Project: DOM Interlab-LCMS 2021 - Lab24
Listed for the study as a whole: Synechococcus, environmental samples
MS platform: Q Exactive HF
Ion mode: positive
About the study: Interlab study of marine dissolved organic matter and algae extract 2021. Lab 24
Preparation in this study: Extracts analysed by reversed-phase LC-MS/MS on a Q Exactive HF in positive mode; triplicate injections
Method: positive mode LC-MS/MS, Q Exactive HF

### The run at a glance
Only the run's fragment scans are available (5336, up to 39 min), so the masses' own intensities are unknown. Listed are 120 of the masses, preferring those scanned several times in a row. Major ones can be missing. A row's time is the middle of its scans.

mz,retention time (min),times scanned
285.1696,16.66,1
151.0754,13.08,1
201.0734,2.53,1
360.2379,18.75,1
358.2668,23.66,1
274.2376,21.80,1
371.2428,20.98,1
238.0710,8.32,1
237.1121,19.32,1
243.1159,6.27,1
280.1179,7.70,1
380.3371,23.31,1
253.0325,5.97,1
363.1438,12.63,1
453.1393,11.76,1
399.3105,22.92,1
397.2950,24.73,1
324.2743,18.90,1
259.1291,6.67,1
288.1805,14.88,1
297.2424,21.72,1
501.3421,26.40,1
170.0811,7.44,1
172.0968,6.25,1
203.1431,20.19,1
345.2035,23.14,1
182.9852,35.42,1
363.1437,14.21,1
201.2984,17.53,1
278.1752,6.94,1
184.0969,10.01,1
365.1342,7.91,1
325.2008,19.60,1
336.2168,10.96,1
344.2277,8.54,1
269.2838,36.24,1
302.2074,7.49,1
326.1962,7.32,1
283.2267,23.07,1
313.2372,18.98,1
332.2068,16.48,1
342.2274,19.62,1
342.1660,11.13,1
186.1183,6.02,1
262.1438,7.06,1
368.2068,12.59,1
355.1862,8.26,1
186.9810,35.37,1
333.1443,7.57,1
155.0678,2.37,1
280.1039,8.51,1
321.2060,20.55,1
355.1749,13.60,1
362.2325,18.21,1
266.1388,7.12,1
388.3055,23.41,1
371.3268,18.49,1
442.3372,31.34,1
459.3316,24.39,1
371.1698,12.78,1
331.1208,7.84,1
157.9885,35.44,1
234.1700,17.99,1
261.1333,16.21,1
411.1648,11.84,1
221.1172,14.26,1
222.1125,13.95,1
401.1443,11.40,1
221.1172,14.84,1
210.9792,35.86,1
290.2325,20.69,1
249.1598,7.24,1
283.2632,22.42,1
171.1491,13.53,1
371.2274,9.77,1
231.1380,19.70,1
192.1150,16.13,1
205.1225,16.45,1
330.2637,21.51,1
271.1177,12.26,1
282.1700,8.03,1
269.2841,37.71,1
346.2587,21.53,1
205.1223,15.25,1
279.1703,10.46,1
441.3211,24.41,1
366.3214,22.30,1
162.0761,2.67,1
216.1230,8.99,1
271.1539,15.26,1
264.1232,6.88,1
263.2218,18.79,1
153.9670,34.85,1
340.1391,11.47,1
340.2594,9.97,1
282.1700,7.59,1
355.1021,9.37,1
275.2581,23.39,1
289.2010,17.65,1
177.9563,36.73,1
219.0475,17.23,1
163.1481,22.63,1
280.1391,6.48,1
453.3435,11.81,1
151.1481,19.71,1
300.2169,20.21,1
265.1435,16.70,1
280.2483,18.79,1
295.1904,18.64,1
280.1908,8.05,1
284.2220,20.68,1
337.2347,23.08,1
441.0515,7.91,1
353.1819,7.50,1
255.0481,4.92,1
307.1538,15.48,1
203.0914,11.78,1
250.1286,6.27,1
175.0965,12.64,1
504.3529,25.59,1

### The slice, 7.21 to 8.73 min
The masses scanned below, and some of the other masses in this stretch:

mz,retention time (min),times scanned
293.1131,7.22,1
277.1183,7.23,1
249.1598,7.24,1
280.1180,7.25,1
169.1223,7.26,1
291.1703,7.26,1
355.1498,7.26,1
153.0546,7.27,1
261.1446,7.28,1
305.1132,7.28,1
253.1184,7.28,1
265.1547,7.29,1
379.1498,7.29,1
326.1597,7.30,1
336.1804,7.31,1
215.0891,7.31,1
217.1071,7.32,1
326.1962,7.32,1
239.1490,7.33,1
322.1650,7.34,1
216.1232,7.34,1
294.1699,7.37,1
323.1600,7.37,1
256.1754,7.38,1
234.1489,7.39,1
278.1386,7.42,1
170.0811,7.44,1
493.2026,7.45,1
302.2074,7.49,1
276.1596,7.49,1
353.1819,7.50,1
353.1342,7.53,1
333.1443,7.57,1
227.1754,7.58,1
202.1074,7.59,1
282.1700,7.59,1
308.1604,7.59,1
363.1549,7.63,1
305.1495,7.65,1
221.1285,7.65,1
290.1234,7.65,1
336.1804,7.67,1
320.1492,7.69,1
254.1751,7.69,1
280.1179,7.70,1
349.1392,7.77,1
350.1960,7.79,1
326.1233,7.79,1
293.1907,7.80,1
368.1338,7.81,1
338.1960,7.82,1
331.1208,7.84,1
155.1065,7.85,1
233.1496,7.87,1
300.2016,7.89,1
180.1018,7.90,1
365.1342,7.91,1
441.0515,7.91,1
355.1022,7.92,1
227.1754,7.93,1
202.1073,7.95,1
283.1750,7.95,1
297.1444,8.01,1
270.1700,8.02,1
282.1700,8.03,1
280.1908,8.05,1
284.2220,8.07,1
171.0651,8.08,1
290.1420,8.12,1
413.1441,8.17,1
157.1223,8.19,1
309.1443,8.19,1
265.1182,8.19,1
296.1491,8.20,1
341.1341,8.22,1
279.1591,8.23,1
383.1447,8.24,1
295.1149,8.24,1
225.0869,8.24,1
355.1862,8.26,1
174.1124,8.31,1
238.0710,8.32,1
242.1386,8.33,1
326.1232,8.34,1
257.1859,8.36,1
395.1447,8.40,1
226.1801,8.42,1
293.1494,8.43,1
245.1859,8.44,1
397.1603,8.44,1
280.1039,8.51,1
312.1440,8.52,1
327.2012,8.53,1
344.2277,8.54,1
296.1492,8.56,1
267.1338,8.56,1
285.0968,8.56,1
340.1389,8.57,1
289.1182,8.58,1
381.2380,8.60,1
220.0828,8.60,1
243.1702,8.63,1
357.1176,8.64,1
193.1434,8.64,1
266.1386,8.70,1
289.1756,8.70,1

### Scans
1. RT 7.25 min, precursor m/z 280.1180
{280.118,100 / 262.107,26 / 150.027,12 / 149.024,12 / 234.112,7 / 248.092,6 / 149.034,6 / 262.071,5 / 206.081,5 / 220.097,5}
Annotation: C14H18NO5+; most likely C14H17NO5 as [M+H]+. No structure assigned. This scan alone may not settle the call. Confidence 0.76.
Assigned peaks:
149.024: C8H5O3+
206.081: C11H12NO3+
220.097: C12H14NO3+
234.112: C13H16NO3+
248.092: C13H14NO4+
262.107: C14H16NO4+
280.118: precursor

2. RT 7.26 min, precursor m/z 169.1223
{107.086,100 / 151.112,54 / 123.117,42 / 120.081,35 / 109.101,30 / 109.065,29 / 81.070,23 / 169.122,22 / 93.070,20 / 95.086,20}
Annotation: Mass differences fit H2O to 151.112, CH2O2 to 123.117, C2H4O2 to 109.101. Formula candidates: C10H17O2+, score 0.95. Under C10H17O2+: peaks explained: 151.112 C10H15O+, 123.117 C9H15+, 109.101 C8H13+, 109.065 C7H9O+, 107.086 C8H11+, 95.086 C7H11+, 93.070 C7H9+, 81.070 C6H9+. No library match.

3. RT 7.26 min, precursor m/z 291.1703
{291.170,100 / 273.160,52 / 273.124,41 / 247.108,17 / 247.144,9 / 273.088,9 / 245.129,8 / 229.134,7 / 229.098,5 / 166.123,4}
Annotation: Ion formula probably C16H23N2O3+. This ion alone may not settle the call. Confidence 0.85.
Assigned peaks:
166.123: C10H16NO+
229.098: C13H13N2O2+
229.134: C14H17N2O+
245.129: C14H17N2O2+
247.108: C13H15N2O3+
247.144: C14H19N2O2+
273.160: C16H21N2O2+
291.170: precursor

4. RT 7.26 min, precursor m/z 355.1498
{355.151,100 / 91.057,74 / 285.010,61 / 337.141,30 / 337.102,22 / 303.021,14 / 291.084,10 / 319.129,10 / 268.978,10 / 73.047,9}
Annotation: The ion is C16H23N2O7+. This ion alone may not settle the call.

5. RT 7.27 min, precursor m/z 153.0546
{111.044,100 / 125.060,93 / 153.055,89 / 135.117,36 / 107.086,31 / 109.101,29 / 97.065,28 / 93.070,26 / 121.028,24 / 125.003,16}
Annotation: C8H9O3+; most likely C8H8O3 as [M+H]+. No structure assigned. Confidence 0.75.
Assigned peaks:
97.065: C6H9O+
111.044: C6H7O2+
121.028: C7H5O2+
125.060: C7H9O2+
153.055: precursor

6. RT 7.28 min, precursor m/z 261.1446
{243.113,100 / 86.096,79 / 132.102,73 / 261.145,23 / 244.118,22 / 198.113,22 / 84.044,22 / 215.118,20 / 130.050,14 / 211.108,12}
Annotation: C11H21N2O5+; most likely C11H20N2O5 as [M+H]+. No structure assigned. Confidence 0.96. Likely class: Carboxylic acids and derivatives.
Assigned peaks:
84.044: C4H6NO+
86.096: C5H12N+
130.050: C5H8NO3+
132.102: C6H14NO2+
198.113: C10H16NO3+
211.108: C10H15N2O3+
261.145: precursor

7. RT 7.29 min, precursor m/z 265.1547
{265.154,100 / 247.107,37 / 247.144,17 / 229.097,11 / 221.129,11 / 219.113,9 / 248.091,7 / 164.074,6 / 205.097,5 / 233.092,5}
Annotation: The ion is C14H21N2O3+.

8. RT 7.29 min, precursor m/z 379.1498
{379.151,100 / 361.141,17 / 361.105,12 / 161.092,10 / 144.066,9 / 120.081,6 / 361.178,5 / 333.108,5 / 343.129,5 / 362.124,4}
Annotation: Ion formula probably C18H23N2O7+. Confidence 0.66.
Assigned peaks:
120.081: C8H10N+
144.066: C6H10NO3+
161.092: C6H13N2O3+
333.108: C16H17N2O6+
343.129: C18H19N2O5+
361.141: C18H21N2O6+
362.124: C18H20NO7+
379.151: precursor

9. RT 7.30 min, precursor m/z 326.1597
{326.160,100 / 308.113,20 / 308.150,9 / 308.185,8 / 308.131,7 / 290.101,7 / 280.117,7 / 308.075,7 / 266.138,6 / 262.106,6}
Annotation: Ion formula probably C16H24NO6+.

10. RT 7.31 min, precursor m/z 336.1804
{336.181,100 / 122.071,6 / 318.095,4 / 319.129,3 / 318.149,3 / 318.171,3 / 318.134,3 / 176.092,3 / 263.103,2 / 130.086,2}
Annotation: Ion formula probably C18H26NO5+. This scan alone may not settle the call.

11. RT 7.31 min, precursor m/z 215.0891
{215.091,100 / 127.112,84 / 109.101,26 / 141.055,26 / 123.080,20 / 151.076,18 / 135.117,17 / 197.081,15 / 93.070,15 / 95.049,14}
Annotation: Small ions: 141.055 C7H9O3+. Formula: undetermined. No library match.

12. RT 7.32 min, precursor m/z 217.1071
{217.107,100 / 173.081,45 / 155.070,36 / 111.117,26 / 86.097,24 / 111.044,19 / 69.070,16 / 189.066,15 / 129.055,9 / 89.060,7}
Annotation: Small ions: 173.081 C8H13O4+, 155.070 C8H11O3+, 129.055 C6H9O3+, 111.117 C8H15+, 111.044 C6H7O2+, 89.060 C4H9O2+, 86.097 C5H12N+, 69.070 C5H9+. Formula: undetermined. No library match.

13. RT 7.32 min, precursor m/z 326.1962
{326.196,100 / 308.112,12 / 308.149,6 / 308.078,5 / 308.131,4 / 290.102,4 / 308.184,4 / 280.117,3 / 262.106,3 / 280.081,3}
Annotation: Formula: undetermined. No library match.

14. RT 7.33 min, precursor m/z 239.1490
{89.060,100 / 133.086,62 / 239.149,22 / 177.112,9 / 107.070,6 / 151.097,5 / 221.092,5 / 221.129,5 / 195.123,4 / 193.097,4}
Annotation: Likely pentaethylene glycol, OCCOCCOCCOCCOCCO (C10H22O6, [M+H]+). Confidence 0.88. Likely class: Organooxygen compounds.
Assigned peaks:
89.060: C4H9O2+ (*CCOCCO)
107.070: C4H11O3+ (*OCCOCCO)
133.086: C6H13O3+ (*CCOCCOCCO)
151.097: C6H15O4+ (*OCCOCCOCCO)
177.112: C8H17O4+ (*CCOCCOCCOCCO)
195.123: C8H19O5+
239.149: precursor
Ranked candidates for C10H22O6 [M+H]+:
0.88 pentaethylene glycol, OCCOCCOCCOCCOCCO
0.12 not listed

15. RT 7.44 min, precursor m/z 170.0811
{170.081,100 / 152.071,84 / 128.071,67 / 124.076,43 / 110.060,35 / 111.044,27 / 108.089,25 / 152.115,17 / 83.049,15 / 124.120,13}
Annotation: The ion is C8H12NO3+. Confidence 0.99.
Assigned peaks:
83.049: C5H7O+
110.060: C6H8NO+
111.044: C6H7O2+
124.076: C7H10NO+
128.071: C6H10NO2+
152.071: C8H10NO2+
170.081: precursor

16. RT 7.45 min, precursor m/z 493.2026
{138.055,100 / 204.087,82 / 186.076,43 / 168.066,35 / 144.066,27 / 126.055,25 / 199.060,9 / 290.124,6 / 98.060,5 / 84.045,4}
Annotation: C20H33N2O12+; most likely C20H32N2O12 as [M+H]+. No structure assigned. Confidence 0.92. Likely class: Organooxygen compounds.
Assigned peaks:
84.045: C4H6NO+
98.060: C5H8NO+
126.055: C6H8NO2+
138.055: C7H8NO2+
144.066: C6H10NO3+
168.066: C8H10NO3+
186.076: C8H12NO4+
199.060: C9H11O5+
204.087: C8H14NO5+
290.124: C12H20NO7+

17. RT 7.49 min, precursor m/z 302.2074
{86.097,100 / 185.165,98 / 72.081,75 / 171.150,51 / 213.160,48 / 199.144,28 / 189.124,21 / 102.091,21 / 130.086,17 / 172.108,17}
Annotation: C14H28N3O4+; most likely C14H27N3O4 as [M+H]+. No structure assigned. Confidence 0.98.
Assigned peaks:
72.081: C4H10N+
86.097: C5H12N+
102.091: C5H12NO+
130.086: C6H12NO2+
171.150: C9H19N2O+
172.108: C7H14N3O2+
185.165: C10H21N2O+
189.124: C8H17N2O3+
199.144: C10H19N2O2+
213.160: C11H21N2O2+
Ranked candidates for C14H27N3O4 [M+H]+:
0.08 Leu-Val-Ala, CC(C)CC(N)C(=O)NC(C(=O)NC(C)C(=O)O)C(C)C
0.03 Ile-Val-Ala, CCC(C)C(N)C(=O)NC(C(=O)NC(C)C(=O)O)C(C)C
0.03 Val-Leu-Ala, CC(C)CC(NC(=O)C(N)C(C)C)C(=O)NC(C)C(=O)O
0.86 not listed

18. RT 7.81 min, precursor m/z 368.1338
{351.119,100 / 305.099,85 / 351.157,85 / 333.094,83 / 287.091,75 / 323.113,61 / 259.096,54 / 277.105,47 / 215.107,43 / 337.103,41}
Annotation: Ion formula probably C17H22NO8+. Confidence 0.55.
Assigned peaks:
215.107: C14H15O2+
259.096: C15H15O4+
323.113: C16H19O7+

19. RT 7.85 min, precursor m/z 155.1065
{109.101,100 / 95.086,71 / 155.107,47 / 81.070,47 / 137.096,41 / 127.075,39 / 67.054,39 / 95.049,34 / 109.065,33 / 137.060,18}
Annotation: C9H15O2+; most likely C9H14O2 as [M+H]+. No structure assigned. Confidence 0.82.
Assigned peaks:
67.054: C5H7+
81.070: C6H9+
95.049: C6H7O+
95.086: C7H11+
109.065: C7H9O+
109.101: C8H13+
127.075: C7H11O2+
137.096: C9H13O+
155.107: precursor
Ranked candidates for C9H14O2 [M+H]+:
0.18 5-pent-1-enyloxolan-2-one, CCCC=CC1CCC(=O)O1
0.82 not listed

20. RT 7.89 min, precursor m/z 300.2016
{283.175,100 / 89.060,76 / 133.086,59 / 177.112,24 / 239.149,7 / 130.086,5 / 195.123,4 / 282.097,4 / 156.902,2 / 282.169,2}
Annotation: Best structure, with high confidence: Hexaethylene glycol, OCCOCCOCCOCCOCCOCCO (C12H26O7, [M+NH4]+). Confidence 0.94. Likely class: Organooxygen compounds.
Assigned peaks:
89.060: C4H9O2+ (*CCOCCO)
133.086: C6H13O3+ (*CCOCCOCCO)
195.123: C8H19O5+ (*OCCOCCOCCOCCO)
239.149: C10H23O6+ (*OCCOCCOCCOCCOCCO)
283.175: C12H27O7+
Ranked candidates for C12H26O7 [M+NH4]+:
0.94 Hexaethylene glycol, OCCOCCOCCOCCOCCOCCO
0.06 not listed

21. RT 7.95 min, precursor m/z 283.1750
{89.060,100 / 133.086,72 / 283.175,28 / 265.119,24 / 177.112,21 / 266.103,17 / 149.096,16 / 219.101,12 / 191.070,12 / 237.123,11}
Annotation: Elutes with scan 20, and together they fit one molecule, C12H26O7, as [M+NH4]+ there and [M+H]+ here. [M+H]+ of C12H26O7; best candidate, uncertain: Hexaethylene glycol, OCCOCCOCCOCCOCCOCCO. Confidence 0.56. Likely class: Organooxygen compounds.
Assigned peaks:
89.060: C4H9O2+
133.086: C6H13O3+
149.096: C10H13O+
177.112: C8H17O4+
283.175: precursor
Ranked candidates for C12H26O7 [M+H]+:
0.56 Hexaethylene glycol, OCCOCCOCCOCCOCCOCCO
0.44 not listed

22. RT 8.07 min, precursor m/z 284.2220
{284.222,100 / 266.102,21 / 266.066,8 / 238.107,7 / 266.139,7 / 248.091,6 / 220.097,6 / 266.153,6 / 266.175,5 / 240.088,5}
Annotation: Formula: undetermined. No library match.

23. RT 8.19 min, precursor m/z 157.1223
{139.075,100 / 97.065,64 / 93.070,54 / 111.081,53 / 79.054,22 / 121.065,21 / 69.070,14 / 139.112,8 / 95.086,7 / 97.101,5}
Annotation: C9H17O2+; most likely C9H16O2 as [M+H]+. No structure assigned. Confidence 0.98.
Assigned peaks:
69.070: C5H9+
79.054: C6H7+
93.070: C7H9+
95.086: C7H11+
97.065: C6H9O+
97.101: C7H13+
111.081: C7H11O+
139.112: C9H15O+

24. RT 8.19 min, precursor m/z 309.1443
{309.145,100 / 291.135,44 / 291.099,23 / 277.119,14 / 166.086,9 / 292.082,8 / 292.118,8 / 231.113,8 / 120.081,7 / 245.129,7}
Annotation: Ion formula probably C15H21N2O5+. Confidence 0.89.
Assigned peaks:
120.081: C8H10N+
166.086: C9H12NO2+
231.113: C13H15N2O2+
245.129: C14H17N2O2+
277.119: C14H17N2O4+
291.135: C15H19N2O4+
292.118: C15H18NO5+
309.145: precursor

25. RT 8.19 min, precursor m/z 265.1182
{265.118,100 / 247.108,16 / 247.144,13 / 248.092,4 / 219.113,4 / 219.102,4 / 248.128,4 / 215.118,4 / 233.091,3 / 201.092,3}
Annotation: C13H17N2O4+; most likely C13H16N2O4 as [M+H]+. No structure assigned. Confidence 0.84.
Assigned peaks:
219.113: C12H15N2O2+
247.108: C13H15N2O3+
248.092: C13H14NO4+
265.118: precursor

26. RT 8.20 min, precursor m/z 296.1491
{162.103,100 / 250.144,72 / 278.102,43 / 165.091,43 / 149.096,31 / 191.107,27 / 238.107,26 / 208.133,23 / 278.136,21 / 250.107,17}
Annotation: C15H22NO5+; most likely C15H21NO5 as [M+H]+. No structure assigned. Confidence 0.86.
Assigned peaks:
149.096: C10H13O+
165.091: C10H13O2+
191.107: C12H15O2+
208.133: C12H18NO2+
238.107: C12H16NO4+
250.107: C13H16NO4+
250.144: C14H20NO3+

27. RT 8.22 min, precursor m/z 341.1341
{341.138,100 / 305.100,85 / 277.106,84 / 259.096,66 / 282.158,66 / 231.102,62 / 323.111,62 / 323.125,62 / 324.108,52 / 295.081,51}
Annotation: Ion formula probably C15H21N2O7+. This spectrum alone may not be enough to confirm it. Confidence 0.72.
Assigned peaks:
231.102: C14H15O3+
295.081: C14H15O7+
323.125: C15H19N2O6+
324.108: C15H18NO7+
341.138: precursor

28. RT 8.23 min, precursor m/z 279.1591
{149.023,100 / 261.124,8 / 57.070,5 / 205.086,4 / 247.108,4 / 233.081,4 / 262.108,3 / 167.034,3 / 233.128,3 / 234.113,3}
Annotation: Tentatively Dibutyl phthalate, CCCCOC(=O)c1ccccc1C(=O)OCCCC or a related isomer (C16H22O4, [M+H]+). Confidence 0.52. Likely class: Benzene and substituted derivatives.
Assigned peaks:
57.070: C4H9+
149.023: C8H5O3+
205.086: C12H13O3+
Ranked candidates for C16H22O4 [M+H]+:
0.24 Dibutyl phthalate, CCCCOC(=O)c1ccccc1C(=O)OCCCC
0.08 Octyl hydrogen phthalate, CCCCCCCCOC(=O)c1ccccc1C(=O)O
0.05 Butyl isobutyl phthalate, CCCCOC(=O)c1ccccc1C(=O)OCC(C)C
0.04 Diisobutyl phthalate, CC(C)COC(=O)c1ccccc1C(=O)OCC(C)C
0.59 not listed

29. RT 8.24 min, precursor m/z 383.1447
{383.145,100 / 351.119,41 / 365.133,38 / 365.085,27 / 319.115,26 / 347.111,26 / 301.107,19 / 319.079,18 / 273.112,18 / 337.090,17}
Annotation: Ion formula probably C17H23N2O8+. This scan alone may not settle the call. Confidence 0.88.
Assigned peaks:
273.112: C16H17O4+
351.119: C16H19N2O7+
383.145: precursor

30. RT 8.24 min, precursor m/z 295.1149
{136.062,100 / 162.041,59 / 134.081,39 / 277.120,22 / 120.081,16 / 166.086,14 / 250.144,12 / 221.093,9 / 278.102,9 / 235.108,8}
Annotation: C11H15N6O4+; most likely C11H14N6O4 as [M+H]+. No structure assigned. Confidence 0.85.
Assigned peaks:
120.081: C8H10N+
134.081: C5H12NO3+
136.062: C5H6N5+
162.041: C6H4N5O+
Ranked candidates for C11H14N6O4 [M+H]+:
0.09 NC(=O)Nc1ncnc2c1ncn2C1CC(O)C(CO)O1
0.03 O=C(Nc1ncnc2nc[nH]c12)NC1COC(CO)C1O (in silico)
0.88 not listed

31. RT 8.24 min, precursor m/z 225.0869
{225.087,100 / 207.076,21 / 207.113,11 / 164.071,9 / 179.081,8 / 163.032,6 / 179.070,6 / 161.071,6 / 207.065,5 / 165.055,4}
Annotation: C10H13N2O4+; most likely C10H12N2O4 as [M+H]+. No structure assigned. Confidence 0.85.
Assigned peaks:
161.071: C9H9N2O+
164.071: C9H10NO2+
165.055: C9H9O3+
179.081: C9H11N2O2+
207.076: C10H11N2O3+
225.087: precursor

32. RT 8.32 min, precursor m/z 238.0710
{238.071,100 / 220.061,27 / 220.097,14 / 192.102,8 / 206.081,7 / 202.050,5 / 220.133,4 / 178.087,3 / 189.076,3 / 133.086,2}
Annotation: Ion formula probably C11H12NO5+.

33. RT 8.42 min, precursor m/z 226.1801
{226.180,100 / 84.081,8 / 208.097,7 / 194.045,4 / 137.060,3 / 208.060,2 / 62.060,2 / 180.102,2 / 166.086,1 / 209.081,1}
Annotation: Ion formula probably C13H24NO2+.

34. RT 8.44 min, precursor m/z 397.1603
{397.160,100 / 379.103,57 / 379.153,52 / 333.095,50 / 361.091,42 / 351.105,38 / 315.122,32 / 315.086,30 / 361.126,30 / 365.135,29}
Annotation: Likely calcium adduct ion: CaC12H32NO9Na+. Confidence 0.69.

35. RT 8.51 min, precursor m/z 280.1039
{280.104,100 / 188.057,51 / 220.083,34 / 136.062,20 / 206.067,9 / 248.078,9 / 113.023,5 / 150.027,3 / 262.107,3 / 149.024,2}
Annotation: C11H14N5O4+; most likely C11H13N5O4 as [M+H]+. No structure assigned. Confidence 0.96. Likely class: Carboxylic acids and derivatives.
Assigned peaks:
113.023: C5H5O3+
136.062: C5H6N5+
149.024: C8H5O3+
188.057: C8H6N5O+
206.067: C8H8N5O2+
220.083: C9H10N5O2+
248.078: C10H10N5O3+
280.104: precursor
Ranked candidates for C11H13N5O4 [M+H]+:
0.17 COC(=O)CC(Nc1ncnc2nc[nH]c12)C(=O)OC (in silico)
0.83 not listed

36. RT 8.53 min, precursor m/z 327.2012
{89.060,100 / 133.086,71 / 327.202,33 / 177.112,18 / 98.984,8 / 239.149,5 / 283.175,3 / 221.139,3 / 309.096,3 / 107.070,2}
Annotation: The ion is C14H31O8+. Confidence 1.00.
Assigned peaks:
89.060: C4H9O2+
133.086: C6H13O3+
177.112: C8H17O4+
239.149: C10H23O6+
327.202: precursor

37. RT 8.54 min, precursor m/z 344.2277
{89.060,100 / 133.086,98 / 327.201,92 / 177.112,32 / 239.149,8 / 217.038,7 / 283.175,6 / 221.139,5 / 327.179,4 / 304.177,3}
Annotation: Best structure, with high confidence: heptaethylene glycol, OCCOCCOCCOCCOCCOCCOCCO (C14H30O8, [M+NH4]+). Confidence 0.95. Likely class: Organooxygen compounds.
Assigned peaks:
89.060: C4H9O2+ (*CCOCCO)
133.086: C6H13O3+ (*CCOCCOCCO)
177.112: C8H17O4+ (*CCOCCOCCOCCO)
239.149: C10H23O6+ (*OCCOCCOCCOCCOCCO)
283.175: C12H27O7+ (*OCCOCCOCCOCCOCCOCCO)
327.201: C14H31O8+
Ranked candidates for C14H30O8 [M+NH4]+:
0.95 heptaethylene glycol, OCCOCCOCCOCCOCCOCCOCCO
0.05 not listed

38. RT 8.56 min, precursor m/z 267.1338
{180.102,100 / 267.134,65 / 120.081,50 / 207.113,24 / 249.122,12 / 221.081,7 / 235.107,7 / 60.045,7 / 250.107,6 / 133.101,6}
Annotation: C13H19N2O4+; most likely C13H18N2O4 as [M+H]+. No structure assigned. Confidence 0.93. Likely class: Carboxylic acids and derivatives.
Assigned peaks:
60.045: C2H6NO+
120.081: C8H10N+
133.101: C10H13+
180.102: C10H14NO2+
207.113: C11H15N2O2+
221.081: C12H13O4+
235.107: C12H15N2O3+
250.107: C13H16NO4+
267.134: precursor
Ranked candidates for C13H18N2O4 [M+H]+:
0.19 COC(=O)C(Cc1ccccc1)NC(=O)C(N)CO (in silico)
0.04 COC(=O)C(Cc1ccccc1)NC(=O)C(O)CN
0.77 not listed

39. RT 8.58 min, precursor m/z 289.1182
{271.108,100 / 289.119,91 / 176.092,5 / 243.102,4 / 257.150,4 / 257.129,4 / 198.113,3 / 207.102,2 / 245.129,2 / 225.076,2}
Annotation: The ion is C15H17N2O4+. Confidence 0.99.
Assigned peaks:
271.108: C15H15N2O3+
289.119: precursor

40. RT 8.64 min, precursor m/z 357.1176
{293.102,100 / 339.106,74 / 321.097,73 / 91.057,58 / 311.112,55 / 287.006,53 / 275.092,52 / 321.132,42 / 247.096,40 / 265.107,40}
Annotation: C16H21O9+; most likely C16H20O9 as [M+H]+. No structure assigned. Confidence 0.96.
Assigned peaks:
247.096: C14H15O4+
265.107: C14H17O5+
275.092: C15H15O5+
293.102: C15H17O6+
321.097: C16H17O7+
Ranked candidates for C16H20O9 [M+H]+:
0.10 Veranisatin B, COC(=O)C1(O)C2CC3(C(C)CCC3(O)C13COC3=O)C(O)C(=O)O2
0.90 not listed

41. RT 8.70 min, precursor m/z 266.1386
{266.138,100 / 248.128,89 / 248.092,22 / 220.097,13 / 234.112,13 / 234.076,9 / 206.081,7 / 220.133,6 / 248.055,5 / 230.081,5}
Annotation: The ion is C14H20NO4+. Confidence 1.00.
Assigned peaks:
206.081: C11H12NO3+
220.097: C12H14NO3+
220.133: C13H18NO2+
234.112: C13H16NO3+
248.128: C14H18NO3+
266.138: precursor

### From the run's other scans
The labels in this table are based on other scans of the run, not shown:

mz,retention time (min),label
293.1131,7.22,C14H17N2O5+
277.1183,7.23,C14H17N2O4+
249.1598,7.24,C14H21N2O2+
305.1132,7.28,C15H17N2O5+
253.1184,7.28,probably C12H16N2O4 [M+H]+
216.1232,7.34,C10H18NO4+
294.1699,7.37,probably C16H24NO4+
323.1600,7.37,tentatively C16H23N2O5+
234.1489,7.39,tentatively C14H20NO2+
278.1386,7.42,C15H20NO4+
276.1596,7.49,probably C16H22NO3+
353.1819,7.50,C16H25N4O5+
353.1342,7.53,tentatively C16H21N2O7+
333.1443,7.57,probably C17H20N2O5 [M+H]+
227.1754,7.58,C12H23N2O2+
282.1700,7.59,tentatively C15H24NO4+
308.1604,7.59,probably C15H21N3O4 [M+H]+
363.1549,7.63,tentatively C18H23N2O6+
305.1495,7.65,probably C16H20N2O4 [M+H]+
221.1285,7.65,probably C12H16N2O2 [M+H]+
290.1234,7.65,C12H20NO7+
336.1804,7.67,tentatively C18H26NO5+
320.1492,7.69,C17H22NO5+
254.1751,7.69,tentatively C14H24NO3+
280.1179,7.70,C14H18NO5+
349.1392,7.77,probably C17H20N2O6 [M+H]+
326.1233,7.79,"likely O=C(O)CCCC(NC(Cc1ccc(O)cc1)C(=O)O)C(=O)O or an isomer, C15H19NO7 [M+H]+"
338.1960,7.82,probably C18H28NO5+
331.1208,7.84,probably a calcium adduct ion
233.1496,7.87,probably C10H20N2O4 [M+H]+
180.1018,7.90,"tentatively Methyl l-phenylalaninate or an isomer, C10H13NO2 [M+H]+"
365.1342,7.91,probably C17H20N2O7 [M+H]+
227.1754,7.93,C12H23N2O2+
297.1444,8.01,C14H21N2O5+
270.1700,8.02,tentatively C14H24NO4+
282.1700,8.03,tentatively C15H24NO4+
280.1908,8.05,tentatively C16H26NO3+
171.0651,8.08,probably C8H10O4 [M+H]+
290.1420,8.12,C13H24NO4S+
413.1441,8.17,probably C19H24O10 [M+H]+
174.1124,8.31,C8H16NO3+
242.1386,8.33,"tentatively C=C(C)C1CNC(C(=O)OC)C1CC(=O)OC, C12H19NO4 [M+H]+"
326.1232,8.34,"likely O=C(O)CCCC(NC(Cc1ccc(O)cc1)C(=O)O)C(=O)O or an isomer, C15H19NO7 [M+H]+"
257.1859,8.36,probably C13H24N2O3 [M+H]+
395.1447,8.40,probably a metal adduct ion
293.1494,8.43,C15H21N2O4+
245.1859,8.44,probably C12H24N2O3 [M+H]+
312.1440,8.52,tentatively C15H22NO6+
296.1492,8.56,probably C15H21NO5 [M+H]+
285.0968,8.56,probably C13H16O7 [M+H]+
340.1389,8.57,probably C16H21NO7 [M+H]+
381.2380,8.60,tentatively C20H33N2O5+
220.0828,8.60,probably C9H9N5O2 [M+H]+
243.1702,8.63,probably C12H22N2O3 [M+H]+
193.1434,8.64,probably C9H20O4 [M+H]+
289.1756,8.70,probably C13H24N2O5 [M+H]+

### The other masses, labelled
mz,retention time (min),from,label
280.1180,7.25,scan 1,probably C14H17NO5 [M+H]+
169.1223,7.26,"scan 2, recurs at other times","not assigned (perhaps background, or a peak's tail)"
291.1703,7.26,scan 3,tentatively C16H23N2O3+
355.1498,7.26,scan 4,probably C16H23N2O7+
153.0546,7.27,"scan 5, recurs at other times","probably C8H8O3 [M+H]+ (perhaps background, or a peak's tail)"
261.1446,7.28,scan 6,probably C11H20N2O5 [M+H]+
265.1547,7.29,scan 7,probably C14H21N2O3+
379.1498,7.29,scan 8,tentatively C18H23N2O7+
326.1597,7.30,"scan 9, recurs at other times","tentatively C16H24NO6+ (perhaps background, or a peak's tail)"
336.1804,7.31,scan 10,tentatively C18H26NO5+
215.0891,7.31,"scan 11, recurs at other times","not assigned (perhaps background, or a peak's tail)"
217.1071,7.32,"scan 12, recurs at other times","not assigned (perhaps background, or a peak's tail)"
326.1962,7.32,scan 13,not assigned
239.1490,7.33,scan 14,"likely pentaethylene glycol, C10H22O6 [M+H]+, usually a lab contaminant"
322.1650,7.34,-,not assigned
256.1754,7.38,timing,"probably [M+NH4]+ of the molecule that gives 239.1490 (likely pentaethylene glycol), usually a lab contaminant"
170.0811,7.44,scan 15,C8H12NO3+
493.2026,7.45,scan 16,probably C20H32N2O12 [M+H]+
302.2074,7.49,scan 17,probably C14H27N3O4 [M+H]+
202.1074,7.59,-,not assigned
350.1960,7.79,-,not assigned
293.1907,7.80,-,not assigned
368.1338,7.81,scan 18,tentatively C17H22NO8+
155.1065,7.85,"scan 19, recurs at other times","probably C9H14O2 [M+H]+ (perhaps background, or a peak's tail)"
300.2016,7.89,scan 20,"Hexaethylene glycol, C12H26O7 [M+NH4]+, usually a lab contaminant"
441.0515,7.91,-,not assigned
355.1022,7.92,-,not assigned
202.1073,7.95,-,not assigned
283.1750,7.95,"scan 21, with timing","probably [M+H]+ of the molecule that gives 300.2016 (Hexaethylene glycol), usually a lab contaminant"
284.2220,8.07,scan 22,not assigned
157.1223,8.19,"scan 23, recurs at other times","probably C9H16O2 [M+H]+ (perhaps background, or a peak's tail)"
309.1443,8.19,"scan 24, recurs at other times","tentatively C15H21N2O5+ (perhaps background, or a peak's tail)"
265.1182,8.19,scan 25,probably C13H16N2O4 [M+H]+
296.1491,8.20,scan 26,probably C15H21NO5 [M+H]+
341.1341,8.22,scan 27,tentatively C15H21N2O7+
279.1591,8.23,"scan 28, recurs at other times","tentatively Dibutyl phthalate or an isomer, C16H22O4 [M+H]+, usually a lab contaminant (perhaps background, or a peak's tail)"
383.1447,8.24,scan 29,tentatively C17H23N2O8+
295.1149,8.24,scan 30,probably C11H14N6O4 [M+H]+
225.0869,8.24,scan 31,probably C10H12N2O4 [M+H]+
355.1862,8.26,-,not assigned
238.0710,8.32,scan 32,tentatively C11H12NO5+
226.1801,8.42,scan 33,tentatively C13H24NO2+
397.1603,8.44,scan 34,probably a calcium adduct ion
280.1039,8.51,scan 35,probably C11H13N5O4 [M+H]+
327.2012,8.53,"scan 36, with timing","probably [M+H]+ of the molecule that gives 344.2277 (heptaethylene glycol), usually a lab contaminant"
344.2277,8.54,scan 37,"heptaethylene glycol, C14H30O8 [M+NH4]+, usually a lab contaminant"
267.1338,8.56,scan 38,probably C13H18N2O4 [M+H]+
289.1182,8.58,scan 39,C15H17N2O4+
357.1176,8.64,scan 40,probably C16H20O9 [M+H]+
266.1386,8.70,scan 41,C14H20NO4+

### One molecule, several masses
- At 7.33 min, 2 masses probably come from one molecule, likely pentaethylene glycol (C10H22O6), usually a lab contaminant: 239.1490 [M+H]+ and 256.1754 [M+NH4]+.
- At 7.89 min, 2 masses probably come from one molecule, Hexaethylene glycol (C12H26O7), usually a lab contaminant: 300.2016 [M+NH4]+ and 283.1750 [M+H]+.
- At 8.54 min, 2 masses probably come from one molecule, heptaethylene glycol (C14H30O8), usually a lab contaminant: 344.2277 [M+NH4]+ and 327.2012 [M+H]+.